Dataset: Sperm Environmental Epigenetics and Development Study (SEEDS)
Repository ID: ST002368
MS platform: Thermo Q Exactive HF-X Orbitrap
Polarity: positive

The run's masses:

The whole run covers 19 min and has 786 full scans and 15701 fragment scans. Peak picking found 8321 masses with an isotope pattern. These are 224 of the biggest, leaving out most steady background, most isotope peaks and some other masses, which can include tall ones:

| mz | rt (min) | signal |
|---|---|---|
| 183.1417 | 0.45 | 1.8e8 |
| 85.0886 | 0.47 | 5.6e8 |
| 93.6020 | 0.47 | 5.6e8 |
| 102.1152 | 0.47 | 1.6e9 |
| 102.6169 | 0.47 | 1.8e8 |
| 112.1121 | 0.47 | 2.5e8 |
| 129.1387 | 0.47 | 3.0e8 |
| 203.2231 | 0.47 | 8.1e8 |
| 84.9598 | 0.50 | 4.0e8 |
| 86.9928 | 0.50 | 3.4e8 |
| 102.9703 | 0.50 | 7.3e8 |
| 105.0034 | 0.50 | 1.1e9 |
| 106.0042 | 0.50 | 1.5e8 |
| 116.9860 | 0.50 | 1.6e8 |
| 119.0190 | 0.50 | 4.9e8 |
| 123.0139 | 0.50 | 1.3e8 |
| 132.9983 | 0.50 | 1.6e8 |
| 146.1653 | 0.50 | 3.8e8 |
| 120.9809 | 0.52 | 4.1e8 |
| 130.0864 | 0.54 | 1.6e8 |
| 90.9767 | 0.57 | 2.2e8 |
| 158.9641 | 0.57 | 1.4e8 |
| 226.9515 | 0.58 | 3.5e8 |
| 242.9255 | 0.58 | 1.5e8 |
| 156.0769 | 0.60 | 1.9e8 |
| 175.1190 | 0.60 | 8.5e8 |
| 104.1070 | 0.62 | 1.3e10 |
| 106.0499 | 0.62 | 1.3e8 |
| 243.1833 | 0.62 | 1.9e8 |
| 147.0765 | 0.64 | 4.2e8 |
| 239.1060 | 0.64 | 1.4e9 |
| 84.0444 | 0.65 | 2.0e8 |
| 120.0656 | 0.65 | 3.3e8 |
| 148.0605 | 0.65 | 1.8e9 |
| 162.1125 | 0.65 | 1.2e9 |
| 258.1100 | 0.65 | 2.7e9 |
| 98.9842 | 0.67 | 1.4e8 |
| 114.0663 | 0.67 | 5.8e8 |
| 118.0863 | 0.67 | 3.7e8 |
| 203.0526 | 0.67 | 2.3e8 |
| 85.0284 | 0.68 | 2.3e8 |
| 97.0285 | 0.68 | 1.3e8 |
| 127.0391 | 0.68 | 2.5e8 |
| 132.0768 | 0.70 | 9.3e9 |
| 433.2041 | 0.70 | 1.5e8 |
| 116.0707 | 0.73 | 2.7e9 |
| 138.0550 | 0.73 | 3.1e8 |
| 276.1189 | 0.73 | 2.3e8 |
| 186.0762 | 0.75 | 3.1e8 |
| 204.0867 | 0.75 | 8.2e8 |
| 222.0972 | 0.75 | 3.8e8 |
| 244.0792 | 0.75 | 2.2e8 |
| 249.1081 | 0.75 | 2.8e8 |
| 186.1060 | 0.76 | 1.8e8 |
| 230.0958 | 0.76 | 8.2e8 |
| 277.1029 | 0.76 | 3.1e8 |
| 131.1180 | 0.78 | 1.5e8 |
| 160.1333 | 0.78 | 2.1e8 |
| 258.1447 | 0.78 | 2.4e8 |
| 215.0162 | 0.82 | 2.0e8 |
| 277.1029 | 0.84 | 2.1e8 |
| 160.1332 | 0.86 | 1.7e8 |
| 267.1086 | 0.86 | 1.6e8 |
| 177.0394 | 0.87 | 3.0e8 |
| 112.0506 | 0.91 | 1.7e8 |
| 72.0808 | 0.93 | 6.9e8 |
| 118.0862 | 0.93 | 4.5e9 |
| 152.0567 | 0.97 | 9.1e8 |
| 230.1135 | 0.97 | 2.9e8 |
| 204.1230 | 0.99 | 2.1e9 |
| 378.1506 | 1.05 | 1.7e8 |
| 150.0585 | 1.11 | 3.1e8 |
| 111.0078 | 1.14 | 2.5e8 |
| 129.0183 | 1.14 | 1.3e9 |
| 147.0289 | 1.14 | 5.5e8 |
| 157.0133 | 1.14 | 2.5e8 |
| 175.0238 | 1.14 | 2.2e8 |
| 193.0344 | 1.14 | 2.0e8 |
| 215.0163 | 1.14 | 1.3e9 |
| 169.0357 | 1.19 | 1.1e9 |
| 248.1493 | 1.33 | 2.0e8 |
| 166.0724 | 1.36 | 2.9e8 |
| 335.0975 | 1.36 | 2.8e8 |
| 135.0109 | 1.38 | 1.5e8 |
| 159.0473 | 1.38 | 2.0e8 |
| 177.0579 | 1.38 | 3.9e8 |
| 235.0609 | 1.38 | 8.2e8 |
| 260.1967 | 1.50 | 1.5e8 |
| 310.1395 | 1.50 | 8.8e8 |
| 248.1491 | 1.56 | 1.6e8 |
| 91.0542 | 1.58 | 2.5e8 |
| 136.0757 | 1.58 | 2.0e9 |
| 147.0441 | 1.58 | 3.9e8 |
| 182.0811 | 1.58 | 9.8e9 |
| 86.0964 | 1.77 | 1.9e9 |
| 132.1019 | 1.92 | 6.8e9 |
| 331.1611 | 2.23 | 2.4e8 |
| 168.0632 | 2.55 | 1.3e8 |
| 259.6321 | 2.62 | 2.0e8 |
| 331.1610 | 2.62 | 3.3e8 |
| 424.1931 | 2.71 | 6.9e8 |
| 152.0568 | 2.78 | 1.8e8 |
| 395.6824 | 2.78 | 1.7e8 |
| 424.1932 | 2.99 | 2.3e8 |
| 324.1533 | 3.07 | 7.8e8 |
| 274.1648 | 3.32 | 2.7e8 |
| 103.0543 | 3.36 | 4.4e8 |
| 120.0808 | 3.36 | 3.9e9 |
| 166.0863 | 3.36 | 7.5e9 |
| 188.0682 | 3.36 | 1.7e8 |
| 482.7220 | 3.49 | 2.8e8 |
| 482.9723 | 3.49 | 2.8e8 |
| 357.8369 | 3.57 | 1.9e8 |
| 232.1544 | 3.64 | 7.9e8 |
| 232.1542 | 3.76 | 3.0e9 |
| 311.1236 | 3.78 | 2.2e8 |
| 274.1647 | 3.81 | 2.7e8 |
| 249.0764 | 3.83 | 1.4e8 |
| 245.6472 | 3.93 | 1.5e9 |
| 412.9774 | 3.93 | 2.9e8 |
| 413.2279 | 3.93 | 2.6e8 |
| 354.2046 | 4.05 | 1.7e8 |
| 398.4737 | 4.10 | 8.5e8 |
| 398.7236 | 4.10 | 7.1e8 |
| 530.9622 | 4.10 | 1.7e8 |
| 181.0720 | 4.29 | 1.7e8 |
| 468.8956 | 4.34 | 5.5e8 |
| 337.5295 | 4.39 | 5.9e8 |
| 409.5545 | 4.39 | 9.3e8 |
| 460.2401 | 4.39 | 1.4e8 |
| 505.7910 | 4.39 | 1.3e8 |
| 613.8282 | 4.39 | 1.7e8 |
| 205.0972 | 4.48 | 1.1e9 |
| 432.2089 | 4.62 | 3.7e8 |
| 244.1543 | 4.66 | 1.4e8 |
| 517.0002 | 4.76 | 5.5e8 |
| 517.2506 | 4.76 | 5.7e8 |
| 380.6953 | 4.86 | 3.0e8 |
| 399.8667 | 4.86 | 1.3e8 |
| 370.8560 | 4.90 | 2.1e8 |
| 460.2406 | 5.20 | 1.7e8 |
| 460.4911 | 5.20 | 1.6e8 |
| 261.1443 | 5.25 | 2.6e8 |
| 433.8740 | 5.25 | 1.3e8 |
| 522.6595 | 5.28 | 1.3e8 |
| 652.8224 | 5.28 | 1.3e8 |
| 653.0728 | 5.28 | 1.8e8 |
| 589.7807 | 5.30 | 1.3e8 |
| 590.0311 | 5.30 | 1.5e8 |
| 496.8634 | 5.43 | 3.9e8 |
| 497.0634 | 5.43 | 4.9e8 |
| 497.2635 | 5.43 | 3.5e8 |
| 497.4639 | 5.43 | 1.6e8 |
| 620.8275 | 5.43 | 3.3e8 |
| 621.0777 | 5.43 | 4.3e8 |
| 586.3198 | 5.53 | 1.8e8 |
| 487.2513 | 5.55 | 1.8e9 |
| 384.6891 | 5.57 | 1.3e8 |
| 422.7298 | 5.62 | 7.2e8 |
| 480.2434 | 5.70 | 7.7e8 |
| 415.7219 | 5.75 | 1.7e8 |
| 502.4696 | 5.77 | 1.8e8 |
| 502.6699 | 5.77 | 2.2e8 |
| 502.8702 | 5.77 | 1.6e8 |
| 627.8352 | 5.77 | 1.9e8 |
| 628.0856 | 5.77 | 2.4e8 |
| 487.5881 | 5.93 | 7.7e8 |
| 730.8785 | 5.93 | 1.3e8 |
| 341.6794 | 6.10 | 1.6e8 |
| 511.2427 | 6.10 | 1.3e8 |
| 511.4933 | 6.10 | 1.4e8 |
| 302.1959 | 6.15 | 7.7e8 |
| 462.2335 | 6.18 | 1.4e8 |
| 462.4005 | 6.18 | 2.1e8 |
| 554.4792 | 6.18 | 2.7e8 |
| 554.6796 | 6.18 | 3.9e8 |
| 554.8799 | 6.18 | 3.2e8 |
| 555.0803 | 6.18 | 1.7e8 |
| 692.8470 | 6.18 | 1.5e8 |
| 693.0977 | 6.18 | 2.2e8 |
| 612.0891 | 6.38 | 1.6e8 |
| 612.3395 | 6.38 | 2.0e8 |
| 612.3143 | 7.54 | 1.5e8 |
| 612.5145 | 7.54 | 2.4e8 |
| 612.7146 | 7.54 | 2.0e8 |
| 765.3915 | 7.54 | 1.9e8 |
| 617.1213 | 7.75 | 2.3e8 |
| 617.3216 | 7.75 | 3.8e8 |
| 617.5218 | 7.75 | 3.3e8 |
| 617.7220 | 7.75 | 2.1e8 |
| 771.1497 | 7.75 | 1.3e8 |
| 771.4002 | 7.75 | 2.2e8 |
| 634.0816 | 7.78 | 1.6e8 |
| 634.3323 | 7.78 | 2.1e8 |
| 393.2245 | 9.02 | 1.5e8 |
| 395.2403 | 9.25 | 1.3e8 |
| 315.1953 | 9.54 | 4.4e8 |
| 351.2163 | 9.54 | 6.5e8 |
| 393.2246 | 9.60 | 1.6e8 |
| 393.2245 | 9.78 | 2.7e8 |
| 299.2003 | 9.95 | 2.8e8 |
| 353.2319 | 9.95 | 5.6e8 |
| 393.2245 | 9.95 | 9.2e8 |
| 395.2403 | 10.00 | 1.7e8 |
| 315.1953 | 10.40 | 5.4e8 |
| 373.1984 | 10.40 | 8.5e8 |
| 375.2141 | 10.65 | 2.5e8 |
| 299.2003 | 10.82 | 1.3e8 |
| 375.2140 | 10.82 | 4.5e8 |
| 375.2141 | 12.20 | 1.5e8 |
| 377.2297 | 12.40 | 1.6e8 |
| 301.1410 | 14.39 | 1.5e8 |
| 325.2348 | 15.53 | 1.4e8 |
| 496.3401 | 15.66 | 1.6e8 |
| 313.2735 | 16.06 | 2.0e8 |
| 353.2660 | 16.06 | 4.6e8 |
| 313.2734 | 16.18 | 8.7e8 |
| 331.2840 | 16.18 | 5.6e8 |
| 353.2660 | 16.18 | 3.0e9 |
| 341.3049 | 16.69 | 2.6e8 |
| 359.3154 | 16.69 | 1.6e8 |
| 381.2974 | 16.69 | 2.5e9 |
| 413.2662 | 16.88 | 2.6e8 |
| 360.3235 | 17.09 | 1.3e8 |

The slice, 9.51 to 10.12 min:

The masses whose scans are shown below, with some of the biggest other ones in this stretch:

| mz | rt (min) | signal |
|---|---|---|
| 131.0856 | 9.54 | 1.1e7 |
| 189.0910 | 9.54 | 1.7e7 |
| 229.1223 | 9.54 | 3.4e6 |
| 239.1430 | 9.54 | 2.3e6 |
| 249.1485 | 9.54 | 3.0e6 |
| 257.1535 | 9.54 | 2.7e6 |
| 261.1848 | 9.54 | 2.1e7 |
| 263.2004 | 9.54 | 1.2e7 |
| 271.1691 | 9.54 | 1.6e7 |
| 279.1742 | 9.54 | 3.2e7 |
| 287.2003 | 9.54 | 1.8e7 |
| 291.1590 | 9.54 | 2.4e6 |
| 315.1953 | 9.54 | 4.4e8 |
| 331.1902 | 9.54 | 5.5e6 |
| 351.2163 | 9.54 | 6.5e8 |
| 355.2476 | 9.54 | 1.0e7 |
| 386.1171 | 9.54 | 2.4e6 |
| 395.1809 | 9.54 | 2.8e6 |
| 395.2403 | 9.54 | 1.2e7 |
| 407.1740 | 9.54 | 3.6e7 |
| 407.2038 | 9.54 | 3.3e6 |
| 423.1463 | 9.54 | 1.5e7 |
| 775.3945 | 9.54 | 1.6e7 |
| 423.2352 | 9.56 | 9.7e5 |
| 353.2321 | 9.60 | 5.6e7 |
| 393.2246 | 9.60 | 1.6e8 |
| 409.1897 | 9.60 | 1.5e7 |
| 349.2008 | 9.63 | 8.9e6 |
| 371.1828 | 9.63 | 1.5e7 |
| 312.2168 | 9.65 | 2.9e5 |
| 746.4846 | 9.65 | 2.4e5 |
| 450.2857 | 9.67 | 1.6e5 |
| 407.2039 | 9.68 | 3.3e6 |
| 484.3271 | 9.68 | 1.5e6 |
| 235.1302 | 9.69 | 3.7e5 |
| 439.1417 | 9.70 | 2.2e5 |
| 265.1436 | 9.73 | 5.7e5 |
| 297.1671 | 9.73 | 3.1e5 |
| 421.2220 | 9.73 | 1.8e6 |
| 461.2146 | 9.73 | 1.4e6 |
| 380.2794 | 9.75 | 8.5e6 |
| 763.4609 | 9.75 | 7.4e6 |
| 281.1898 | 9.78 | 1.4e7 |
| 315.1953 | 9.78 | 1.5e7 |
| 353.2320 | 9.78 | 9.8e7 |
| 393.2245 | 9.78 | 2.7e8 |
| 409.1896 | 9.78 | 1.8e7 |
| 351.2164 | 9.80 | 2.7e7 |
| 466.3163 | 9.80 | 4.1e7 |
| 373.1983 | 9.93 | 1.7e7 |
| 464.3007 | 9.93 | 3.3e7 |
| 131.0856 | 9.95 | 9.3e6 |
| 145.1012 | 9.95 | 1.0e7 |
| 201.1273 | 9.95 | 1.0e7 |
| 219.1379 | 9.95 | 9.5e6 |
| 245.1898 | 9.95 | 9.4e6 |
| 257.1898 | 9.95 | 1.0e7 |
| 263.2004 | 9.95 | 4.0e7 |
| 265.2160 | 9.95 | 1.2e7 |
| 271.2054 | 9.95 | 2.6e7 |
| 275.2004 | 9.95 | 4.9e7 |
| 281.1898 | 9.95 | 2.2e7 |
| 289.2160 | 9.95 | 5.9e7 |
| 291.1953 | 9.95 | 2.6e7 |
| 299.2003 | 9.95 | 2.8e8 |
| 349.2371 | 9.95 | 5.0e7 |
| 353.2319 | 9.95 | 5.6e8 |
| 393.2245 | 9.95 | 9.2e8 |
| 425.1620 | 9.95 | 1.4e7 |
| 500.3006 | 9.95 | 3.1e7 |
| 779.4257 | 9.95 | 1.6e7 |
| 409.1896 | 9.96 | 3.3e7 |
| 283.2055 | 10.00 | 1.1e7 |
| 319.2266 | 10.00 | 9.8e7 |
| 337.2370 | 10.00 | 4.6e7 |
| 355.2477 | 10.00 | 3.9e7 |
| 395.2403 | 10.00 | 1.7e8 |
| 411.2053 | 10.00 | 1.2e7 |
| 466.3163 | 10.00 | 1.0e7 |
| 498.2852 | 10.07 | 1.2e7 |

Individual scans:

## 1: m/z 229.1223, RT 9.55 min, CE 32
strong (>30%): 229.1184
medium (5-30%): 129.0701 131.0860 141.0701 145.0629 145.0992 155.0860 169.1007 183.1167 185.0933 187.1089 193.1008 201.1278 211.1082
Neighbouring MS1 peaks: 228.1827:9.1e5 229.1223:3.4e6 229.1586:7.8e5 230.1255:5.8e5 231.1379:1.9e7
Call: Losses from the precursor: CO to 201.1278, 2 H2O to 193.1008, CH2O2 to 183.1167, C2H4O2 to 169.1007. By mass alone: 169.1007 C13H13+, 155.0860 C12H11+, 141.0701 C11H9+, 131.0860 C10H11+, 129.0701 C10H9+.

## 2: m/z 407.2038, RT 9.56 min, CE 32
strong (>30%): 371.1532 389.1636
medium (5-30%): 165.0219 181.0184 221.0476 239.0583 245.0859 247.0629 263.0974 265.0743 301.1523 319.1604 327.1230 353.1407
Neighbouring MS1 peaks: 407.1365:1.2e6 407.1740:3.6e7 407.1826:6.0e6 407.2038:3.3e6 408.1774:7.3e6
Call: Ion formula probably C20H32NaO7+. Another ion of the same compound would help confirm this. The spectrum may be mixed.

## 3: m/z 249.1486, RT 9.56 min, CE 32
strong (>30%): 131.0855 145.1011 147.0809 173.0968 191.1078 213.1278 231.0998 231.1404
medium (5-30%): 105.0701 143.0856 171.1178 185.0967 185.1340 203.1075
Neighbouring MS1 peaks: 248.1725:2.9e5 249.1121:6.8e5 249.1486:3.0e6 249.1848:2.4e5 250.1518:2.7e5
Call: Losses from the precursor: 2 H2O to 213.1278, C2H6O to 203.1075. By mass alone: 145.1011 C11H13+, 143.0856 C11H11+, 131.0855 C10H11+, 105.0701 C8H9+.

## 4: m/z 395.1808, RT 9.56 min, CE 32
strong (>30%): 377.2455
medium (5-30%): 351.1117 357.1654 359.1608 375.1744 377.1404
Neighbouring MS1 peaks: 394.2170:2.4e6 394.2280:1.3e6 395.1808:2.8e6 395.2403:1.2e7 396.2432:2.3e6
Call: No confident match or formula. The spectrum may be mixed.

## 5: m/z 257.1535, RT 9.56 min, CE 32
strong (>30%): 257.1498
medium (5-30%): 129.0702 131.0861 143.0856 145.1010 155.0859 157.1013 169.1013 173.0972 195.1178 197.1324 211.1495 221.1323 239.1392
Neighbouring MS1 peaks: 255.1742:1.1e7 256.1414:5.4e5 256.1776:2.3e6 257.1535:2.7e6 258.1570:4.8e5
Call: Losses from the precursor: 2 H2O to 221.1323, C2H4O2 to 197.1324. By mass alone: 169.1013 C13H13+, 157.1013 C12H13+, 155.0859 C12H11+, 145.1010 C11H13+, 143.0856 C11H11+, 131.0861 C10H11+, 129.0702 C10H9+.

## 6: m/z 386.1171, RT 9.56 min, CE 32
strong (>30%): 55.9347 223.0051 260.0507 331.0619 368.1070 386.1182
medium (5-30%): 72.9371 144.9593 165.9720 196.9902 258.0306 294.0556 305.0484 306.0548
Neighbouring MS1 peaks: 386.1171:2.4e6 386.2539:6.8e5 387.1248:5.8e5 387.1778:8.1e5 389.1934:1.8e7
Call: Likely iron adduct ion: FeC17H29NO3Cl+. (p = 0.87)

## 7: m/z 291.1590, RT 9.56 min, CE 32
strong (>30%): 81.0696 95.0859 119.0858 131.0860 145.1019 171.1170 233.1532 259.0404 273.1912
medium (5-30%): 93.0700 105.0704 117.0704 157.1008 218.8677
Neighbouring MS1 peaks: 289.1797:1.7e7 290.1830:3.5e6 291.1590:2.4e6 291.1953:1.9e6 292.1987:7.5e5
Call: Ion formula probably C17H23O4+. A better scan would help confirm this. (p = 0.82).
Peak formulas, by exact mass: 233.1532 C15H21O2+ (loss of C2H2O2); 171.1170 C13H15+; 157.1008 C12H13+; 145.1019 C11H13+; 131.0860 C10H11+; 119.0858 C9H11+; 117.0704 C9H9+; 105.0704 C8H9+; 95.0859 C7H11+; 93.0700 C7H9+; 81.0696 C6H9+

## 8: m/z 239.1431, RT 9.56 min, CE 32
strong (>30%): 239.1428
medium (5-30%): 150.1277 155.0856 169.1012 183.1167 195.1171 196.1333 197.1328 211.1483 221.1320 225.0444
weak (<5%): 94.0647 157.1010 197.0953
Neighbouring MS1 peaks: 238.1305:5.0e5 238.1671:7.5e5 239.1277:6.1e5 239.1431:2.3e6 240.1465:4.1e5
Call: Composition C17H19O+; not identified further. A better scan would help confirm this. (p = 0.97).
Peak formulas, by exact mass: 239.1428 C17H19O+ precursor; 221.1320 C17H17+ (loss of H2O); 211.1483 C16H19+ (loss of CO); 197.1328 C15H17+ (loss of C2H2O); 197.0953 C14H13O+ (loss of C3H6); 195.1171 C15H15+ (loss of C2H4O); 183.1167 C14H15+ (loss of C3H4O); 169.1012 C13H13+ (loss of C4H6O); 157.1010 C12H13+ (loss of C5H6O); 155.0856 C12H11+ (loss of C5H8O)

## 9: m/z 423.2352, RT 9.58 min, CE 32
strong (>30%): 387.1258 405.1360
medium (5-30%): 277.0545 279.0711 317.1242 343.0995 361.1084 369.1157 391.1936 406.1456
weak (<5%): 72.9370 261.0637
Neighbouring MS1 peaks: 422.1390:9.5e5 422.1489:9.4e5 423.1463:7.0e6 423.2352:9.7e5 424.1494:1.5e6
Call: Ion formula probably C21H36NaO7+. Another ion of the same compound would help confirm this. Much of the strong signal is not assigned to this ion. The spectrum may be mixed.

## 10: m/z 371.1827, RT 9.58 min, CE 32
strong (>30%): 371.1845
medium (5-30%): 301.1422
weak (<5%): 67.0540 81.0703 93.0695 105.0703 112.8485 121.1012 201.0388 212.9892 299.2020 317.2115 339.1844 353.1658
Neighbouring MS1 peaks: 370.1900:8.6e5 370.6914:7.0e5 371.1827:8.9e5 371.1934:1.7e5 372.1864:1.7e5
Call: Ion formula probably C20H28NaO5+. (p = 0.79) The spectrum may be mixed.
Peak formulas, by exact mass: 371.1845 C20H28NaO5+ precursor; 301.1422 C16H22NaO4+ (loss of C4H6O); 121.1012 C9H13+; 105.0703 C8H9+; 93.0695 C7H9+; 81.0703 C6H9+; 67.0540 C5H7+

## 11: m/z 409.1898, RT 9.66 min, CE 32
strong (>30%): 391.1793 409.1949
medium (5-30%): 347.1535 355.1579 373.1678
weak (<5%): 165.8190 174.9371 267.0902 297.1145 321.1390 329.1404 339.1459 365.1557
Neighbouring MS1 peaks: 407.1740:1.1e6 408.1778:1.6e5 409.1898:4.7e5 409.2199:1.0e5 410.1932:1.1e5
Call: Reads as metal adduct ion. (p = 0.63)

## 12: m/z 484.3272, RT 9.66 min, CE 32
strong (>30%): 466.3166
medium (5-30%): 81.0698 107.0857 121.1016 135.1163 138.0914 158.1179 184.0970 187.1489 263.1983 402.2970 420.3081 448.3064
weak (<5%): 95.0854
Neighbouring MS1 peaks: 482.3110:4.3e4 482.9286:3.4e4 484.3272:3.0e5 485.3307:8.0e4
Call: Ion C26H46NO7+, likely [M+H]+ of C26H45NO7; structure open. (p = 0.96).
Peak formulas, by exact mass: 466.3166 C26H44NO6+ (loss of H2O); 448.3064 C26H42NO5+ (loss of 2 H2O); 187.1489 C14H19+; 184.0970 C9H14NO3+; 158.1179 C8H16NO2+; 138.0914 C8H12NO+; 135.1163 C10H15+; 121.1016 C9H13+; 107.0857 C8H11+; 95.0854 C7H11+; 81.0698 C6H9+

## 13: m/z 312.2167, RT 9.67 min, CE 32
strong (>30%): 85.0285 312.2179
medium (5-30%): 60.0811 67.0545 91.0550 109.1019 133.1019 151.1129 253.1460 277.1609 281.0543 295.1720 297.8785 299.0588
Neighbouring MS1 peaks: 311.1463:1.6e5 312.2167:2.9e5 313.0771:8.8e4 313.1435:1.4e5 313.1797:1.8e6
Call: Composition C17H30NO4+; not identified further. (p = 0.98). Class: Fatty Acyls.
Peak formulas, by exact mass: 312.2179 C17H30NO4+ precursor; 133.1019 C10H13+; 109.1019 C8H13+; 91.0550 C7H7+; 85.0285 C4H5O2+; 67.0545 C5H7+; 60.0811 C3H10N+

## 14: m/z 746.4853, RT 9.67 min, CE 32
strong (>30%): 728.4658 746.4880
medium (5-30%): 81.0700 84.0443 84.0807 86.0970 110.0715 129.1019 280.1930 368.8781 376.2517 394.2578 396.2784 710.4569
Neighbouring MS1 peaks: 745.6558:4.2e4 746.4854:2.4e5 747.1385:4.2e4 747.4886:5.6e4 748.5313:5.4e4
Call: Composition C42H68NO10+; not identified further. A better scan would help confirm this.

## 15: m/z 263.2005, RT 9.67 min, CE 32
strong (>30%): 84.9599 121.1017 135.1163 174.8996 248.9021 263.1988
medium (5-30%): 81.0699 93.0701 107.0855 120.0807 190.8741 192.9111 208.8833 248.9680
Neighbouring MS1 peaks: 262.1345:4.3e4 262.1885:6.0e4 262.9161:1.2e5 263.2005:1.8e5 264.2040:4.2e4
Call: By mass alone: 121.1017 C9H13+, 107.0855 C8H11+, 93.0701 C7H9+, 81.0699 C6H9+.

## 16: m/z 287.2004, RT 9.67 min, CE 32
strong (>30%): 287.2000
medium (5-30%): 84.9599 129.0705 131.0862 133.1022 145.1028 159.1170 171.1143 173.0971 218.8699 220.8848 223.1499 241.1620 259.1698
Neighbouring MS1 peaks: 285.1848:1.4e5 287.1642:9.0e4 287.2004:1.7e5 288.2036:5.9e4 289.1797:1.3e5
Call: Ion formula probably C19H27O2+. (p = 0.89).
Peak formulas, by exact mass: 287.2000 C19H27O2+ precursor; 259.1698 C17H23O2+ (loss of C2H4); 173.0971 C12H13O+; 159.1170 C12H15+; 133.1022 C10H13+; 131.0862 C10H11+; 129.0705 C10H9+

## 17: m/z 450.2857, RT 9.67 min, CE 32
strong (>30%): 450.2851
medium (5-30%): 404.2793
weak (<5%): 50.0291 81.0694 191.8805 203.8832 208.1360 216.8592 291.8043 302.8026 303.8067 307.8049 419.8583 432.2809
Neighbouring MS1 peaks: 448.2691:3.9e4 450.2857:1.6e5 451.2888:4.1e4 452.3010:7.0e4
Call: Ion formula probably C25H40NO6+.

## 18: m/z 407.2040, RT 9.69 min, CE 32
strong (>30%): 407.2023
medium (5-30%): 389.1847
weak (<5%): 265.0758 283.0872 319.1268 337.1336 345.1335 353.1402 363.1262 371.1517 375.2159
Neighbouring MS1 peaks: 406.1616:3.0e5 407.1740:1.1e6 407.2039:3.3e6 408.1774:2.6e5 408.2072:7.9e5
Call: Ion formula probably C20H32NaO7+. Another ion of the same compound would help confirm this.

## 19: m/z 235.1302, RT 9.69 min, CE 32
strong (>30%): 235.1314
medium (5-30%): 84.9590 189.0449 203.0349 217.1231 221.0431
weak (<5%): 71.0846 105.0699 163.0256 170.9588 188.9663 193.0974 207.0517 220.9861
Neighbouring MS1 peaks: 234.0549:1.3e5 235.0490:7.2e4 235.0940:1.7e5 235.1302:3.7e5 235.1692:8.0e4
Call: Composition C12H20NaO3+; not identified further. Another ion of the same compound would help confirm this. The spectrum may be mixed.

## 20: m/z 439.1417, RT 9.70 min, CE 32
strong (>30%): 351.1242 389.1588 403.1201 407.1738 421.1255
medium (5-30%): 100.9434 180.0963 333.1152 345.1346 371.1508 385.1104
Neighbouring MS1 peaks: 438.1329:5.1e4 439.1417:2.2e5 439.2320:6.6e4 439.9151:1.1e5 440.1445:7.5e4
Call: Losses from the precursor: 2 H2O to 403.1201, 3 H2O to 385.1104.

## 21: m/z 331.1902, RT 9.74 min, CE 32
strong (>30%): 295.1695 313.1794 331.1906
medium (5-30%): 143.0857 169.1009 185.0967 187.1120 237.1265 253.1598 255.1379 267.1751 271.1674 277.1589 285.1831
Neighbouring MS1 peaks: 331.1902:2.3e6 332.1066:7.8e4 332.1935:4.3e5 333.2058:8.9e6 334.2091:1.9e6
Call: Composition C20H27O4+; not identified further. (p = 1.00).
Peak formulas, by exact mass: 331.1906 C20H27O4+ precursor; 313.1794 C20H25O3+ (loss of H2O); 295.1695 C20H23O2+ (loss of 2 H2O); 277.1589 C20H21O+ (loss of 3 H2O); 267.1751 C19H23O+ (loss of CH2O2 + H2O); 255.1379 C17H19O2+ (loss of C3H8O2); 253.1598 C18H21O+ (loss of C2H6O3); 187.1120 C13H15O+; 185.0967 C13H13O+; 169.1009 C13H13+; 143.0857 C11H11+

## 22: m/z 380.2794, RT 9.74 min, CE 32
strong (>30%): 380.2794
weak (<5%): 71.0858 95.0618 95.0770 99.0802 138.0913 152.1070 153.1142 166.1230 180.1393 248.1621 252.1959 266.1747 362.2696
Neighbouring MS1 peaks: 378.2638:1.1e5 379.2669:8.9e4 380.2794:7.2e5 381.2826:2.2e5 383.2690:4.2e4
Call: Composition C22H38NO4+; not identified further. (p = 0.99).
Peak formulas, by exact mass: 380.2794 C22H38NO4+ precursor; 362.2696 C22H36NO3+ (loss of H2O); 266.1747 C15H24NO3+; 252.1959 C15H26NO2+; 180.1393 C11H18NO+; 166.1230 C10H16NO+; 152.1070 C9H14NO+; 138.0913 C8H12NO+; 99.0802 C6H11O+; 71.0858 C5H11+

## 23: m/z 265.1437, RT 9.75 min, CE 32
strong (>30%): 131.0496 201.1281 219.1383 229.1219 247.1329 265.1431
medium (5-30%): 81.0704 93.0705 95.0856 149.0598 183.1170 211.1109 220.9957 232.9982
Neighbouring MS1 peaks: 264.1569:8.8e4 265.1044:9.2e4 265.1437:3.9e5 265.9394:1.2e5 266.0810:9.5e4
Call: Composition C15H21O4+; not identified further. (p = 0.99).
Peak formulas, by exact mass: 265.1431 C15H21O4+ precursor; 247.1329 C15H19O3+ (loss of H2O); 229.1219 C15H17O2+ (loss of 2 H2O); 219.1383 C14H19O2+ (loss of CH2O2); 201.1281 C14H17O+ (loss of CH2O2 + H2O); 183.1170 C14H15+; 149.0598 C9H9O2+; 131.0496 C9H7O+; 95.0856 C7H11+; 93.0705 C7H9+; 81.0704 C6H9+

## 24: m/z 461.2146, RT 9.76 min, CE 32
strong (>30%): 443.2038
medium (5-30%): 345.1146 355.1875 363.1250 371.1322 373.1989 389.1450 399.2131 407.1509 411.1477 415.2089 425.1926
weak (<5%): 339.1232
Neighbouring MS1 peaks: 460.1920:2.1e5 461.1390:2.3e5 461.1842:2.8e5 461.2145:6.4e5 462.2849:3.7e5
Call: Ion formula probably C23H34NaO8+. A better scan would help confirm this. (p = 0.80).
Peak formulas, by exact mass: 443.2038 C23H32NaO7+ (loss of H2O); 415.2089 C22H32NaO6+ (loss of CH2O2); 399.2131 C22H32NaO5+ (loss of CH2O3); 373.1989 C20H30NaO5+ (loss of C3H4O3); 355.1875 C20H28NaO4+

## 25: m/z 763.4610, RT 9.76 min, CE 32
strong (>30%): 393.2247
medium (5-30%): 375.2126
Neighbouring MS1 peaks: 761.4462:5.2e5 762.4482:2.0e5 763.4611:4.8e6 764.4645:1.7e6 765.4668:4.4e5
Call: Composition C40H68NaO12+; not identified further. (p = 0.94).
Peak formulas, by exact mass: 393.2247 C20H34NaO6+

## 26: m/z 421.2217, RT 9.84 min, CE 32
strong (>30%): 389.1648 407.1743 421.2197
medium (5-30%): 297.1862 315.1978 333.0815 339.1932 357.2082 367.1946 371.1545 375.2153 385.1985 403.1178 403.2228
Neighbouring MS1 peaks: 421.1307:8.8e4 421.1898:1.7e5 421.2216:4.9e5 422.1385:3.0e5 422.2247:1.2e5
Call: Losses from the precursor: CH2O2 to 375.2153.

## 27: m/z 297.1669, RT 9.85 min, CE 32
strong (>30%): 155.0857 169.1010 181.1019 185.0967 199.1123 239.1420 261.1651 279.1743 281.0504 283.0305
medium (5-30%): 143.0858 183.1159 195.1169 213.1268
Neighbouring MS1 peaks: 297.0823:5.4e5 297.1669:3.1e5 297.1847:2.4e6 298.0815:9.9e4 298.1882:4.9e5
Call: Ion formula probably C14H26NaO5+. This spectrum alone may not be enough to confirm it. The spectrum may be mixed.

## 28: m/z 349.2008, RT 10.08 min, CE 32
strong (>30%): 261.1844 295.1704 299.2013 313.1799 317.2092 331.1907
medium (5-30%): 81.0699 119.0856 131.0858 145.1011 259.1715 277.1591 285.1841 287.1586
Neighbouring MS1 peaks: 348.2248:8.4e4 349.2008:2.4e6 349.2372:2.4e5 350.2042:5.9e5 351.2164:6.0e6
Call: Composition C20H29O5+; not identified further. (p = 0.99).
Peak formulas, by exact mass: 331.1907 C20H27O4+ (loss of H2O); 313.1799 C20H25O3+ (loss of 2 H2O); 295.1704 C20H23O2+ (loss of 3 H2O); 285.1841 C19H25O2+ (loss of CH2O2 + H2O); 277.1591 C20H21O+; 261.1844 C17H25O2+ (loss of C3H4O3); 145.1011 C11H13+; 131.0858 C10H11+; 119.0856 C9H11+; 81.0699 C6H9+

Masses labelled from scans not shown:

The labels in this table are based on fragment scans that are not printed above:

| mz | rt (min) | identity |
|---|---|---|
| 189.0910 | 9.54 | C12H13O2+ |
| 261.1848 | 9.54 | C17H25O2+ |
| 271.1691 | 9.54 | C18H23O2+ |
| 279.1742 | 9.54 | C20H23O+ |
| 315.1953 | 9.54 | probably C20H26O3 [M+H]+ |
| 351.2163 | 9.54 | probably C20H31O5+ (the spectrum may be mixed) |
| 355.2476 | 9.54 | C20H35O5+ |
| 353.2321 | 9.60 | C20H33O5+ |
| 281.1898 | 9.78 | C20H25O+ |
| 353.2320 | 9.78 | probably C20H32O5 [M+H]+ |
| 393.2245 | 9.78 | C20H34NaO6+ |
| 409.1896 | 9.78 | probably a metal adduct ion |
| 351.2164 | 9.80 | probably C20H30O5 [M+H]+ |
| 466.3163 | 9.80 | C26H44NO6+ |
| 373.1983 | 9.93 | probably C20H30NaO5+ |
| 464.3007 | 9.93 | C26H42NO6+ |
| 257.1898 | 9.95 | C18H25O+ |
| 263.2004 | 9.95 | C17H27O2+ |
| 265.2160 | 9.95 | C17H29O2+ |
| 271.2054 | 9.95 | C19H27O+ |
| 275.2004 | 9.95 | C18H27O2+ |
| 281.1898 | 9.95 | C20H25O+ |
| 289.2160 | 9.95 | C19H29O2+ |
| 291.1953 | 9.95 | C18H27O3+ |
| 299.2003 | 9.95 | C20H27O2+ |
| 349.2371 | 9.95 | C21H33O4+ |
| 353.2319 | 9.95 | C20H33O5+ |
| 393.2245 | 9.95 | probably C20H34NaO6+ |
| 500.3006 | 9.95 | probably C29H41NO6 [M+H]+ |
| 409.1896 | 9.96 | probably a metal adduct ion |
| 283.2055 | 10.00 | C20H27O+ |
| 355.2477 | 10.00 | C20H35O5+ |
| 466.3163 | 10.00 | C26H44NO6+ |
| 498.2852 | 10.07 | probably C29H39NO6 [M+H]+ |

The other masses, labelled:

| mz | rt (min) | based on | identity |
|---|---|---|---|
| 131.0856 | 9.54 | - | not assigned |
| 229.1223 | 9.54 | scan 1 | not assigned |
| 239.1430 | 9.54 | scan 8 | probably C17H19O+ |
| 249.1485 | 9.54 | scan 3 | not assigned |
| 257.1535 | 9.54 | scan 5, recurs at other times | not assigned (perhaps background, or a peak's tail) |
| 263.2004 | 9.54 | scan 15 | not assigned |
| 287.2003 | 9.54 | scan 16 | tentatively C19H27O2+ |
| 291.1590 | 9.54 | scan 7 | tentatively C17H23O4+ |
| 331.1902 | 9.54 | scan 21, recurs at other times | C20H27O4+ (perhaps background, or a peak's tail) |
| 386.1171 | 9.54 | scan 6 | probably an iron adduct ion |
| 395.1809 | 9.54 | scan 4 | not assigned |
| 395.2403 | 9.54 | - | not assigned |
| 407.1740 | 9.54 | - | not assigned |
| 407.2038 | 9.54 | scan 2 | tentatively C20H32NaO7+ (the spectrum may be mixed) |
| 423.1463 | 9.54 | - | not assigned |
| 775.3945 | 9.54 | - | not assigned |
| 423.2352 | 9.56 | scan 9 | tentatively C21H36NaO7+ (the spectrum may be mixed) |
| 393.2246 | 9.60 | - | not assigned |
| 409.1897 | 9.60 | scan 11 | probably a metal adduct ion |
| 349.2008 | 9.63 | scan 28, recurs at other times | C20H29O5+ (perhaps background, or a peak's tail) |
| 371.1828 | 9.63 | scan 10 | tentatively C20H28NaO5+ (the spectrum may be mixed) |
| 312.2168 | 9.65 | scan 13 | C17H30NO4+ |
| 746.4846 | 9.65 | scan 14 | probably C42H68NO10+ |
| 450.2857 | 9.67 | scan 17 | tentatively C25H40NO6+ |
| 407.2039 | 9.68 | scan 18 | tentatively C20H32NaO7+ |
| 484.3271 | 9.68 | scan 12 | probably C26H45NO7 [M+H]+ |
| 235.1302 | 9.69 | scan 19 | probably C12H20NaO3+ (the spectrum may be mixed) |
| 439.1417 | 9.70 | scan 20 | not assigned |
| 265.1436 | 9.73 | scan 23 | C15H21O4+ |
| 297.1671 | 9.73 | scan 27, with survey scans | probably an isotope peak of 295.1692, and not the ion that its scan alone suggests |
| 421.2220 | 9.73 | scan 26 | not assigned |
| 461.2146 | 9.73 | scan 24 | tentatively C23H34NaO8+ |
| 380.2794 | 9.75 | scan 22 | C22H38NO4+ |
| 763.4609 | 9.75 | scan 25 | C40H68NaO12+ |
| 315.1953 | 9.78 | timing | probably [M+H-2H2O]+ of the molecule that gives 351.2164 (C20H30O5) |
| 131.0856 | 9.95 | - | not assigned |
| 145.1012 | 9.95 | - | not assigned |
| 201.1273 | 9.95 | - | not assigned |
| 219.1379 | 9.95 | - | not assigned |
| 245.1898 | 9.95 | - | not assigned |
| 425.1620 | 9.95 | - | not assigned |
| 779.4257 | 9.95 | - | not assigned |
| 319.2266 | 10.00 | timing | probably [M+H-2H2O]+ of the molecule that gives 355.2477 (C20H34O5) |
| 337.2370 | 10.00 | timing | probably [M+H-H2O]+ of the molecule that gives 355.2477 (C20H34O5) |
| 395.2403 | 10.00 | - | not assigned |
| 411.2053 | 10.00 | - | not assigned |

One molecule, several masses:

- At 9.80 min, 2 masses probably come from one molecule, C20H30O5: 351.2164 [M+H]+ and 315.1953 [M+H-2H2O]+.
- At 10.00 min, 3 masses probably come from one molecule, C20H34O5: 355.2477 [M+H]+, 337.2370 [M+H-H2O]+ and 319.2266 [M+H-2H2O]+.